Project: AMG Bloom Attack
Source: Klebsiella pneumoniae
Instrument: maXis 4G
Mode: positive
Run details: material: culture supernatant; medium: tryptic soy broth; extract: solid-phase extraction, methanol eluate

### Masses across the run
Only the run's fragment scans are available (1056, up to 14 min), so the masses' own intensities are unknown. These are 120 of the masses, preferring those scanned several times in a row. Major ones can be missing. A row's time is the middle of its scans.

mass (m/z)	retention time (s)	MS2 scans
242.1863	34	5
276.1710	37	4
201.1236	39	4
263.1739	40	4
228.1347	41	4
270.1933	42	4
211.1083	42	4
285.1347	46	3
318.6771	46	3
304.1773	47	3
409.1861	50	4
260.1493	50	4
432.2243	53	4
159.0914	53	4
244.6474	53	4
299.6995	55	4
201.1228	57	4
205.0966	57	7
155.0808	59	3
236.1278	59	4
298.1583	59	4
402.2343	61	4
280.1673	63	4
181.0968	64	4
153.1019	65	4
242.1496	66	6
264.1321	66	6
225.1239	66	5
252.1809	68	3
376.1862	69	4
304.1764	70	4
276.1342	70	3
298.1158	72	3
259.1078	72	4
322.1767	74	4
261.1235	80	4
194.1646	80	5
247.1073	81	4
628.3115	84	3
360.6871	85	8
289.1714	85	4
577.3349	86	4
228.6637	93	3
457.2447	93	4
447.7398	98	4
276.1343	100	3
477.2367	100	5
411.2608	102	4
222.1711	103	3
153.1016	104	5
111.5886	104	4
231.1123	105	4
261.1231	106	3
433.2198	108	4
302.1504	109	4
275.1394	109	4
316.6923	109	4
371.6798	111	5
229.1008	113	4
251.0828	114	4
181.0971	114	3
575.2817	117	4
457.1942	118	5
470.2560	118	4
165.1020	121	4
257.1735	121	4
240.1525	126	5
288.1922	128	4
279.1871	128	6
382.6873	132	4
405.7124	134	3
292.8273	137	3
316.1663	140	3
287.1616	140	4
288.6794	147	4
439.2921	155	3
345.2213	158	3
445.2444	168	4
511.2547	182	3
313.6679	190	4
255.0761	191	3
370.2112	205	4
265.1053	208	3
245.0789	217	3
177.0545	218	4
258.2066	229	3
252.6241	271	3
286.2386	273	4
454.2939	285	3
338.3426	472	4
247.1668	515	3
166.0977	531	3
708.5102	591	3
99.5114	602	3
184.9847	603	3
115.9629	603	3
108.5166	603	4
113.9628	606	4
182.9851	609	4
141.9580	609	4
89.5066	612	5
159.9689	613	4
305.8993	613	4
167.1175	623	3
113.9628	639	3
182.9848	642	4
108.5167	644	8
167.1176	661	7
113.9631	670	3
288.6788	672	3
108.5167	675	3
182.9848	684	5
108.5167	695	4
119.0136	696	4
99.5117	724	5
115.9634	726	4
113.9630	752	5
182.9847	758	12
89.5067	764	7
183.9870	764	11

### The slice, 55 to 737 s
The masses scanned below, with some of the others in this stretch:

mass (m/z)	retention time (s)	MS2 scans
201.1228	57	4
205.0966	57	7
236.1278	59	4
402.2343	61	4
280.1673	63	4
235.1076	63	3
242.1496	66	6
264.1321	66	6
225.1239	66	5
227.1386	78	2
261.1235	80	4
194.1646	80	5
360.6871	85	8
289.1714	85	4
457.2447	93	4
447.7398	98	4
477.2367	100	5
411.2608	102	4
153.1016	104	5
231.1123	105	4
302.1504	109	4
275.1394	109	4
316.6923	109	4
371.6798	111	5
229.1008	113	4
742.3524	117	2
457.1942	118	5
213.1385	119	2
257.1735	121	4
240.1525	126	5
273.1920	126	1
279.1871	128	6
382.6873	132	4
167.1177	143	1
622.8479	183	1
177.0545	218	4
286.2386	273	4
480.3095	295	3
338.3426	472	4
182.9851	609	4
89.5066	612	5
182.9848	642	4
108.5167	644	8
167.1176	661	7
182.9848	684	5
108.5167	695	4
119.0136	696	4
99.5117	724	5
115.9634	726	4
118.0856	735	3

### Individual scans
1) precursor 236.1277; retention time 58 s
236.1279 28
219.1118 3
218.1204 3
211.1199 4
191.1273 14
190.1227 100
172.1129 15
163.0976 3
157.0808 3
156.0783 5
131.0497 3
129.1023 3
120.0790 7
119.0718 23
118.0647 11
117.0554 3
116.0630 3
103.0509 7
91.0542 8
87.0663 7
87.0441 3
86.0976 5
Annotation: C13H18NO3+; most likely C13H17NO3 as [M+H]+. No structure assigned. Confidence 0.94. Likely class: Carboxylic acids and derivatives.
Assigned peaks:
- 86.0976: C5H12N+
- 91.0542: C7H7+
- 118.0647: C8H8N+
- 120.0790: C8H10N+
- 172.1129: C12H14N+ (loss of CH2O2 + H2O)
- 190.1227: C12H16NO+ (loss of CH2O2)
- 236.1279: C13H18NO3+ (precursor)
Ranked candidates for C13H17NO3 [M+H]+:
- CC(=O)C(C)NC(Cc1ccccc1)C(=O)O (in silico) (0.19)
- something else (0.81)

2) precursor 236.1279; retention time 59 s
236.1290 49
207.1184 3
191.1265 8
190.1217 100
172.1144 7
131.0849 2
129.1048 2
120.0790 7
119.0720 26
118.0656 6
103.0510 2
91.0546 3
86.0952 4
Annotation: C13H18NO3+; most likely C13H17NO3 as [M+H]+. No structure assigned. Confidence 0.96. Likely class: Carboxylic acids and derivatives.
Assigned peaks:
- 118.0656: C8H8N+
- 120.0790: C8H10N+
- 190.1217: C12H16NO+ (loss of CH2O2)
- 236.1290: C13H18NO3+ (precursor)
Ranked candidates for C13H17NO3 [M+H]+:
- CC(=O)C(C)NC(Cc1ccccc1)C(=O)O (in silico) (0.19)
- something else (0.81)

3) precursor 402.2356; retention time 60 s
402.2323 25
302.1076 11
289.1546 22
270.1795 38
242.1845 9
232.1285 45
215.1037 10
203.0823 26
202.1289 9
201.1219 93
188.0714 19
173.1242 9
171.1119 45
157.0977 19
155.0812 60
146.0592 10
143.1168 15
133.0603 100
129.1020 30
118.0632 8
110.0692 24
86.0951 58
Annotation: C17H32N5O6+; most likely C17H31N5O6 as [M+H]+. No structure assigned. Confidence 0.98. Likely class: Polypeptides.
Assigned peaks:
- 86.0951: C5H12N+
- 118.0632: C8H8N+
- 129.1020: C6H13N2O+
- 133.0603: C4H9N2O3+
- 143.1168: C7H15N2O+
- 146.0592: C9H8NO+
- 155.0812: C7H11N2O2+
- 157.0977: C7H13N2O2+
- 171.1119: C8H15N2O2+
- 188.0714: C11H10NO2+
- 201.1219: C9H17N2O3+
- 202.1289: C7H16N5O2+
- 203.0823: C11H11N2O2+
- 215.1037: C9H15N2O4+
- 232.1285: C9H18N3O4+
- 242.1845: C12H24N3O2+
- 270.1795: C13H24N3O3+
- 289.1546: C16H21N2O3+
- 302.1076: C10H16N5O6+
- 402.2323: C17H32N5O6+ (precursor)

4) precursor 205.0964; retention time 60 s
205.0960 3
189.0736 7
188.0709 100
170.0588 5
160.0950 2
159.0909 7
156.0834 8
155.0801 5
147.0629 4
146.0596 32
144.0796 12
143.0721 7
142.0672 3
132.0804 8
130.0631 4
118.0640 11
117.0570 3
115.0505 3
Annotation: [M+H]+ of Tryptophan (C11H12N2O2); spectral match. NC(Cc1c[nH]c2ccccc12)C(=O)O The isomer O=C(O)CNCc1c[nH]c2ccccc12 fits about as well. (Organoheterocyclic compounds > Indoles and derivatives).
Assigned peaks:
- 115.0505: C4H7N2O2+ (loss of C7H6)
- 118.0640: C8H8N+ (loss of C3H5NO2)
- 130.0631: C9H8N+ (loss of C2H5NO2)
- 132.0804: C9H10N+ (loss of C2H3NO2)
- 144.0796: C10H10N+ (loss of CH3NO2)
- 146.0596: C9H8NO+ (loss of C2H5NO)
- 159.0909: C10H11N2+ (loss of CH2O2)
- 170.0588: C11H8NO+ (loss of H2O + NH3)
- 188.0709: C11H10NO2+ (loss of NH3)
- 205.0960: C11H13N2O2+ (precursor)

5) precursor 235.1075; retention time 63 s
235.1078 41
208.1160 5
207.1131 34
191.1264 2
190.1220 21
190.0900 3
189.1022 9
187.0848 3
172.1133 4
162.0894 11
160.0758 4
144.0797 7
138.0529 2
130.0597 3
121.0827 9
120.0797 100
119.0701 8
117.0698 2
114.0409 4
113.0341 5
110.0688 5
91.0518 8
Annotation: Composition C12H15N2O3+; not identified further. Confidence 1.00. Likely class: Carboxylic acids and derivatives.
Assigned peaks:
- 113.0341: C4H5N2O2+
- 119.0701: C5H11O3+
- 120.0797: C8H10N+
- 144.0797: C10H10N+ (loss of C2H5NO3)
- 162.0894: C10H12NO+ (loss of C2H3NO2)
- 189.1022: C11H13N2O+ (loss of CH2O2)
- 207.1131: C11H15N2O2+ (loss of CO)
- 235.1078: C12H15N2O3+ (precursor)

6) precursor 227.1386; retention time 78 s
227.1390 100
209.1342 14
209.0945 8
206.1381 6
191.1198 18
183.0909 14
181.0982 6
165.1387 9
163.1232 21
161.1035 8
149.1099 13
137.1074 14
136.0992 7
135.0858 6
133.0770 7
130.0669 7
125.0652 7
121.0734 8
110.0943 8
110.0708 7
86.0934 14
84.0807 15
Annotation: Best ion formula, uncertain: C11H19N2O3+. Possibly formed in the source.

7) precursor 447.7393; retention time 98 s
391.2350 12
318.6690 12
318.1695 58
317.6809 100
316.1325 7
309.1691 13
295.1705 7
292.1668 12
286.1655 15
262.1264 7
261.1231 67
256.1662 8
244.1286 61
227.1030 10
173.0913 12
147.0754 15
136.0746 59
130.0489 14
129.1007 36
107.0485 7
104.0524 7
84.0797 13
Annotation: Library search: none. No confident formula. Low-mass fragments fit 84.0797 C5H10N+.

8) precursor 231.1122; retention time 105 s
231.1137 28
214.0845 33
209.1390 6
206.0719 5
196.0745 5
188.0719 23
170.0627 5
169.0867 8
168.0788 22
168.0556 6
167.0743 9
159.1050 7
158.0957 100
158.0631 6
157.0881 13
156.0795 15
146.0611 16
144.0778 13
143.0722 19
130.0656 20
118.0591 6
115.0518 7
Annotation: C13H14N2O2, [M+H]+: Tetrahydroharman-3-carboxylic acid or an isomer (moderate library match). CC1NC(C(=O)O)Cc2c1[nH]c1ccccc21.
Assigned peaks:
- 130.0656: C9H8N+
- 146.0611: C9H8NO+ (loss of C4H7NO)
- 156.0795: C11H10N+ (loss of C2H5NO2)
- 158.0957: C11H12N+ (loss of C2H3NO2)
- 168.0788: C12H10N+ (loss of CH5NO2)
- 188.0719: C11H10NO2+ (loss of C2H5N)
- 196.0745: C13H10NO+ (loss of H2O + NH3)
- 214.0845: C13H12NO2+ (loss of NH3)
- 231.1137: C13H15N2O2+ (precursor)

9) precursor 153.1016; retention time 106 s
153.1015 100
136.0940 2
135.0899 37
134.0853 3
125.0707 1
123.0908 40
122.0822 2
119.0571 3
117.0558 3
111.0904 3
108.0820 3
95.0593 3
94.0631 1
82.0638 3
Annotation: C8H13N2O+; most likely C8H12N2O as [M+H]+. No structure assigned. Confidence 0.85.
Assigned peaks:
- 82.0638: C5H8N+ (loss of C3H5NO)
- 95.0593: C5H7N2+ (loss of C3H6O)
- 108.0820: C7H10N+ (loss of CH3NO)
- 111.0904: C6H11N2+ (loss of C2H2O)
- 123.0908: C7H11N2+ (loss of CH2O)
- 135.0899: C8H11N2+ (loss of H2O)
- 153.1015: C8H13N2O+ (precursor)

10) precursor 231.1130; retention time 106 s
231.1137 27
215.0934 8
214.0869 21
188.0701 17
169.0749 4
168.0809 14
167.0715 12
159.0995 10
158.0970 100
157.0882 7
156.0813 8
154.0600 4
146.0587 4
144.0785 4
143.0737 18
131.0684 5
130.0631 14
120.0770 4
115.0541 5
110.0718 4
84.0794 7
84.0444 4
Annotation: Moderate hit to Tetrahydroharman-3-carboxylic acid, CC1NC(C(=O)O)Cc2c1[nH]c1ccccc21; C13H14N2O2 as [M+H]+. The formula is firmer than the structure.
Assigned peaks:
- 115.0541: C9H7+
- 130.0631: C9H8N+
- 146.0587: C9H8NO+ (loss of C4H7NO)
- 156.0813: C11H10N+ (loss of C2H5NO2)
- 158.0970: C11H12N+ (loss of C2H3NO2)
- 168.0809: C12H10N+ (loss of CH5NO2)
- 188.0701: C11H10NO2+ (loss of C2H5N)
- 214.0869: C13H12NO2+ (loss of NH3)
- 231.1137: C13H15N2O2+ (precursor)

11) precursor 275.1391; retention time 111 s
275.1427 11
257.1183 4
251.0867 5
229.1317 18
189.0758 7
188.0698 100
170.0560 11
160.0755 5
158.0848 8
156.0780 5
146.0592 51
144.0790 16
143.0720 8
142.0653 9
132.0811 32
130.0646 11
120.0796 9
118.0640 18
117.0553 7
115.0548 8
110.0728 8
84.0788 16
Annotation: C15H19N2O3+; most likely C15H18N2O3 as [M+H]+. No structure assigned. Confidence 0.94.
Assigned peaks:
- 115.0548: C9H7+
- 117.0553: C5H9O3+
- 118.0640: C8H8N+
- 120.0796: C8H10N+
- 130.0646: C9H8N+
- 132.0811: C9H10N+
- 142.0653: C10H8N+
- 144.0790: C10H10N+
- 146.0592: C9H8NO+
- 160.0755: C10H10NO+
- 188.0698: C11H10NO2+ (loss of C4H9NO)
- 229.1317: C14H17N2O+ (loss of CH2O2)
Ranked candidates for C15H18N2O3 [M+H]+:
- CC(=O)C(C)NC(Cc1c[nH]c2ccccc12)C(=O)O (in silico) (0.09)
- 3-(1H-indol-3-yl)-2-(2-methylpropanamido)propanoic acid, CC(C)C(=O)NC(Cc1c[nH]c2ccccc12)C(=O)O (0.08)
- something else (0.83)

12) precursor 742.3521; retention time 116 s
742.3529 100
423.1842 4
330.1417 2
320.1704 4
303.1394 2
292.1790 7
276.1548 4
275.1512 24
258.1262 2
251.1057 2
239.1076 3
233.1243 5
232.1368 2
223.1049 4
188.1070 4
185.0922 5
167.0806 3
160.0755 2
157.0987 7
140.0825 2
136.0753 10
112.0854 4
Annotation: C34H48N9O10+; most likely C34H47N9O10 as [M+H]+. No structure assigned. Confidence 0.95.
Assigned peaks:
- 112.0854: C5H10N3+
- 136.0753: C8H10NO+
- 140.0825: C6H10N3O+
- 160.0755: C10H10NO+
- 167.0806: C8H11N2O2+
- 185.0922: C8H13N2O3+
- 188.1070: C12H14NO+
- 742.3529: C34H48N9O10+ (precursor)
Ranked candidates for C34H47N9O10 [M+H]+:
- NC(N)=NCCCC(N)C(=O)NC(Cc1ccc(O)cc1)C(=O)N1CCCC1C(=O)NC(CO)C(=O)NC(Cc1ccc(O)cc1)C(=O)NCC(=O)O (0.16)
- something else (0.84)

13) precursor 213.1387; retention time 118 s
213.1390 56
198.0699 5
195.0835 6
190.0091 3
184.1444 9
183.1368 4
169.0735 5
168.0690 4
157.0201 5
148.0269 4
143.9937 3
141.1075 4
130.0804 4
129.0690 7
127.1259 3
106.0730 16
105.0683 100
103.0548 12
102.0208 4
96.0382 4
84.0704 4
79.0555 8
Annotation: C14H17N2+; most likely C14H16N2 as [M+H]+. No structure assigned. Confidence 0.93.
Assigned peaks:
- 79.0555: C6H7+
- 103.0548: C8H7+
- 105.0683: C8H9+
- 129.0690: C10H9+ (loss of C4H8N2)
- 213.1390: C14H17N2+ (precursor)

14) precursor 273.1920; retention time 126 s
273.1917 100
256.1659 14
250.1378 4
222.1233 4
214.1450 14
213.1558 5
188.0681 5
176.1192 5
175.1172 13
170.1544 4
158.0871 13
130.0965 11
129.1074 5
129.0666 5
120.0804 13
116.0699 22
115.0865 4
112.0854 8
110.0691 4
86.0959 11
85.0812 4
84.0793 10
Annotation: C12H25N4O3+; most likely C12H24N4O3 as [M+H]+. No structure assigned. Confidence 0.94.
Assigned peaks:
- 84.0793: C5H10N+
- 86.0959: C5H12N+
- 112.0854: C5H10N3+
- 115.0865: C5H11N2O+
- 116.0699: C5H10NO2+
- 120.0804: C8H10N+
- 129.0666: C5H9N2O2+
- 130.0965: C5H12N3O+
- 170.1544: C10H20NO+
- 175.1172: C6H15N4O2+ (loss of C6H10O)
- 214.1450: C11H20NO3+ (loss of CH5N3)
- 256.1659: C12H22N3O3+ (loss of NH3)
- 273.1917: C12H25N4O3+ (precursor)
Ranked candidates for C12H24N4O3 [M+H]+:
- Arg-C6:0, CCCCCC(=O)NC(CCCNC(=N)N)C(=O)O (in silico) (0.08)
- CC(C)CCC(=O)NC(CCCNC(=N)N)C(=O)O (in silico) (0.05)
- something else (0.87)

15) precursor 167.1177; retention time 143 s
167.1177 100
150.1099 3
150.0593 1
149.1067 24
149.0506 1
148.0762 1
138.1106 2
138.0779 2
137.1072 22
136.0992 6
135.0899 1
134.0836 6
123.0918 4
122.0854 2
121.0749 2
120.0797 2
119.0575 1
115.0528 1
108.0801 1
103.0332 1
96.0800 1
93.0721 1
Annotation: C9H15N2O+; most likely C9H14N2O as [M+H]+. No structure assigned. Confidence 0.96. Likely class: Diazines.
Assigned peaks:
- 120.0797: C8H10N+ (loss of CH5NO)
- 121.0749: C7H9N2+ (loss of C2H6O)
- 123.0918: C7H11N2+ (loss of C2H4O)
- 137.1072: C8H13N2+ (loss of CH2O)
- 149.1067: C9H13N2+ (loss of H2O)
- 167.1177: C9H15N2O+ (precursor)
Ranked candidates for C9H14N2O [M+H]+:
- 2-(3,5,6-trimethylpyrazin-2-yl)ethanol, Cc1nc(C)c(CCO)nc1C (0.18)
- something else (0.82)

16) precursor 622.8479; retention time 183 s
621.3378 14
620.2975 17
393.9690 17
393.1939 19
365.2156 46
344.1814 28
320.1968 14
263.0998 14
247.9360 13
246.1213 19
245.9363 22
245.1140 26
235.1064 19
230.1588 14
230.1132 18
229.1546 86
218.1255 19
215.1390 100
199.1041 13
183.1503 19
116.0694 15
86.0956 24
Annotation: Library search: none. No confident formula. Low-mass fragments fit 116.0694 C5H10NO2+, 86.0956 C5H12N+. Possible markers: 86.0956 (leucine or isoleucine immonium).

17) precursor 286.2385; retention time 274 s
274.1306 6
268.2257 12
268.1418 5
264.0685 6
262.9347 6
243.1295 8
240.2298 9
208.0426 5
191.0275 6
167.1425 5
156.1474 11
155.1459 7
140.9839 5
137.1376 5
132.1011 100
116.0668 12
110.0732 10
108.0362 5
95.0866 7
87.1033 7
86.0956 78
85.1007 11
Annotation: Formula C16H31NO3, ion [M+H]+. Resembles Leu-C10:0 (CCCCCCCCCC(=O)NC(CC(C)C)C(=O)O) but not peak for peak; possibly an isomer.
Assigned peaks:
- 85.1007: C6H13+
- 86.0956: C5H12N+
- 95.0866: C7H11+
- 132.1011: C6H14NO2+
- 240.2298: C15H30NO+ (loss of CH2O2)
- 268.2257: C16H30NO2+ (loss of H2O)

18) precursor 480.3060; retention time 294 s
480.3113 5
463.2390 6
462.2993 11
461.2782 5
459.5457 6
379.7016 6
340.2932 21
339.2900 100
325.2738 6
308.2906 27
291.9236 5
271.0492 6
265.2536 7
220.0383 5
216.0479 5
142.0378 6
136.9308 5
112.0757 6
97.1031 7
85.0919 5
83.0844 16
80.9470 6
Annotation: lysophosphatidylethanolamine; LPE 18:1; C23H46NO7P; [M+H]+.
Assigned peaks:
- 83.0844: C6H11+
- 112.0757: C6H10NO+
- 265.2536: C18H33O+
- 325.2738: C20H37O3+
- 339.2900: C21H39O3+
- 462.2993: C23H45NO6P+ (loss of H2O)
- 480.3113: C23H47NO7P+ (precursor)

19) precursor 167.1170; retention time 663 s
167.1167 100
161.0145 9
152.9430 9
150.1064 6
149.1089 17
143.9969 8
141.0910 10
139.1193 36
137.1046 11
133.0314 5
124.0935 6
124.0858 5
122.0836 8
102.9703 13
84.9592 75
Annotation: Best ion formula, uncertain: C9H15N2O+. A better scan would help confirm this.

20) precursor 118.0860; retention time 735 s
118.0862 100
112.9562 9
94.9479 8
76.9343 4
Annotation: Reads as inorganic or metal-containing ion. Confidence 0.80.

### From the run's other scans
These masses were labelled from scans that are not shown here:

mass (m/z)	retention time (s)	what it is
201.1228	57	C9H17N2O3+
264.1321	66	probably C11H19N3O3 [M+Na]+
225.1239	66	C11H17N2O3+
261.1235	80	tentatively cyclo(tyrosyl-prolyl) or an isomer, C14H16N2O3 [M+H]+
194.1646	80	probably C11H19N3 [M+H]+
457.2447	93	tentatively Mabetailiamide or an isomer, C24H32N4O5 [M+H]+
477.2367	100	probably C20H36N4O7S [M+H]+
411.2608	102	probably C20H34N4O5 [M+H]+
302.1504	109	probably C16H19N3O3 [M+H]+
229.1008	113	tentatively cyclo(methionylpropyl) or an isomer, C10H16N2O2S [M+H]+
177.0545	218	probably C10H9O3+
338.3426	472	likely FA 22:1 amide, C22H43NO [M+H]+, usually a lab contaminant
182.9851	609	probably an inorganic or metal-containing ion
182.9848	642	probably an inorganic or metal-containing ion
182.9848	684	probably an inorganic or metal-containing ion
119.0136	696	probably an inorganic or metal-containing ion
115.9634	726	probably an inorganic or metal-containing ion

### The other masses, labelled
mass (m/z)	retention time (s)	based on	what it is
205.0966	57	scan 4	putatively Tryptophan or an isomer, C11H12N2O2 [M+H]+
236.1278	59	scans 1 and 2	probably C13H17NO3 [M+H]+
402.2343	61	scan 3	probably C17H31N5O6 [M+H]+
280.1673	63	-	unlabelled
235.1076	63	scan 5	C12H15N2O3+
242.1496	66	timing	probably [M+H]+ of the molecule that gives 264.1321 (C11H19N3O3)
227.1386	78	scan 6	tentatively C11H19N2O3+
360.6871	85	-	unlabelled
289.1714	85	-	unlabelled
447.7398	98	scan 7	unlabelled
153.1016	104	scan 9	probably C8H12N2O [M+H]+
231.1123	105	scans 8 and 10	tentatively Tetrahydroharman-3-carboxylic acid or an isomer, C13H14N2O2 [M+H]+
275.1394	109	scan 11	probably C15H18N2O3 [M+H]+
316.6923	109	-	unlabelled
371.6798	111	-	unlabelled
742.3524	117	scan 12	probably C34H47N9O10 [M+H]+
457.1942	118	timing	probably [2M+H]+ of the molecule that gives 229.1008 (tentatively cyclo(methionylpropyl) or an isomer)
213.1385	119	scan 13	probably C14H16N2 [M+H]+
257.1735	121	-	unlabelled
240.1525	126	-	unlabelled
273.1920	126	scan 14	probably C12H24N4O3 [M+H]+
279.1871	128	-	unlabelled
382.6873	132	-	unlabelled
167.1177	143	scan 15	probably C9H14N2O [M+H]+
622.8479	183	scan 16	unlabelled
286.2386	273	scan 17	tentatively Leu-C10:0 or an isomer, C16H31NO3 [M+H]+
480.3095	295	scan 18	LPE 18:1, C23H46NO7P [M+H]+
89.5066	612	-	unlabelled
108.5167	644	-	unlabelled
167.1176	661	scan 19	tentatively C9H15N2O+
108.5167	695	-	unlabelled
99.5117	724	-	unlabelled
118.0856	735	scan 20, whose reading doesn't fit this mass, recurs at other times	unlabelled (perhaps background, or a peak's tail)

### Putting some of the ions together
- At 66 s, 2 masses probably come from one molecule, C11H19N3O3: 264.1321 [M+Na]+ and 242.1496 [M+H]+.
- At 113 s, 2 masses probably come from one molecule, tentatively cyclo(methionylpropyl) or an isomer (C10H16N2O2S): 229.1008 [M+H]+ and 457.1942 [2M+H]+.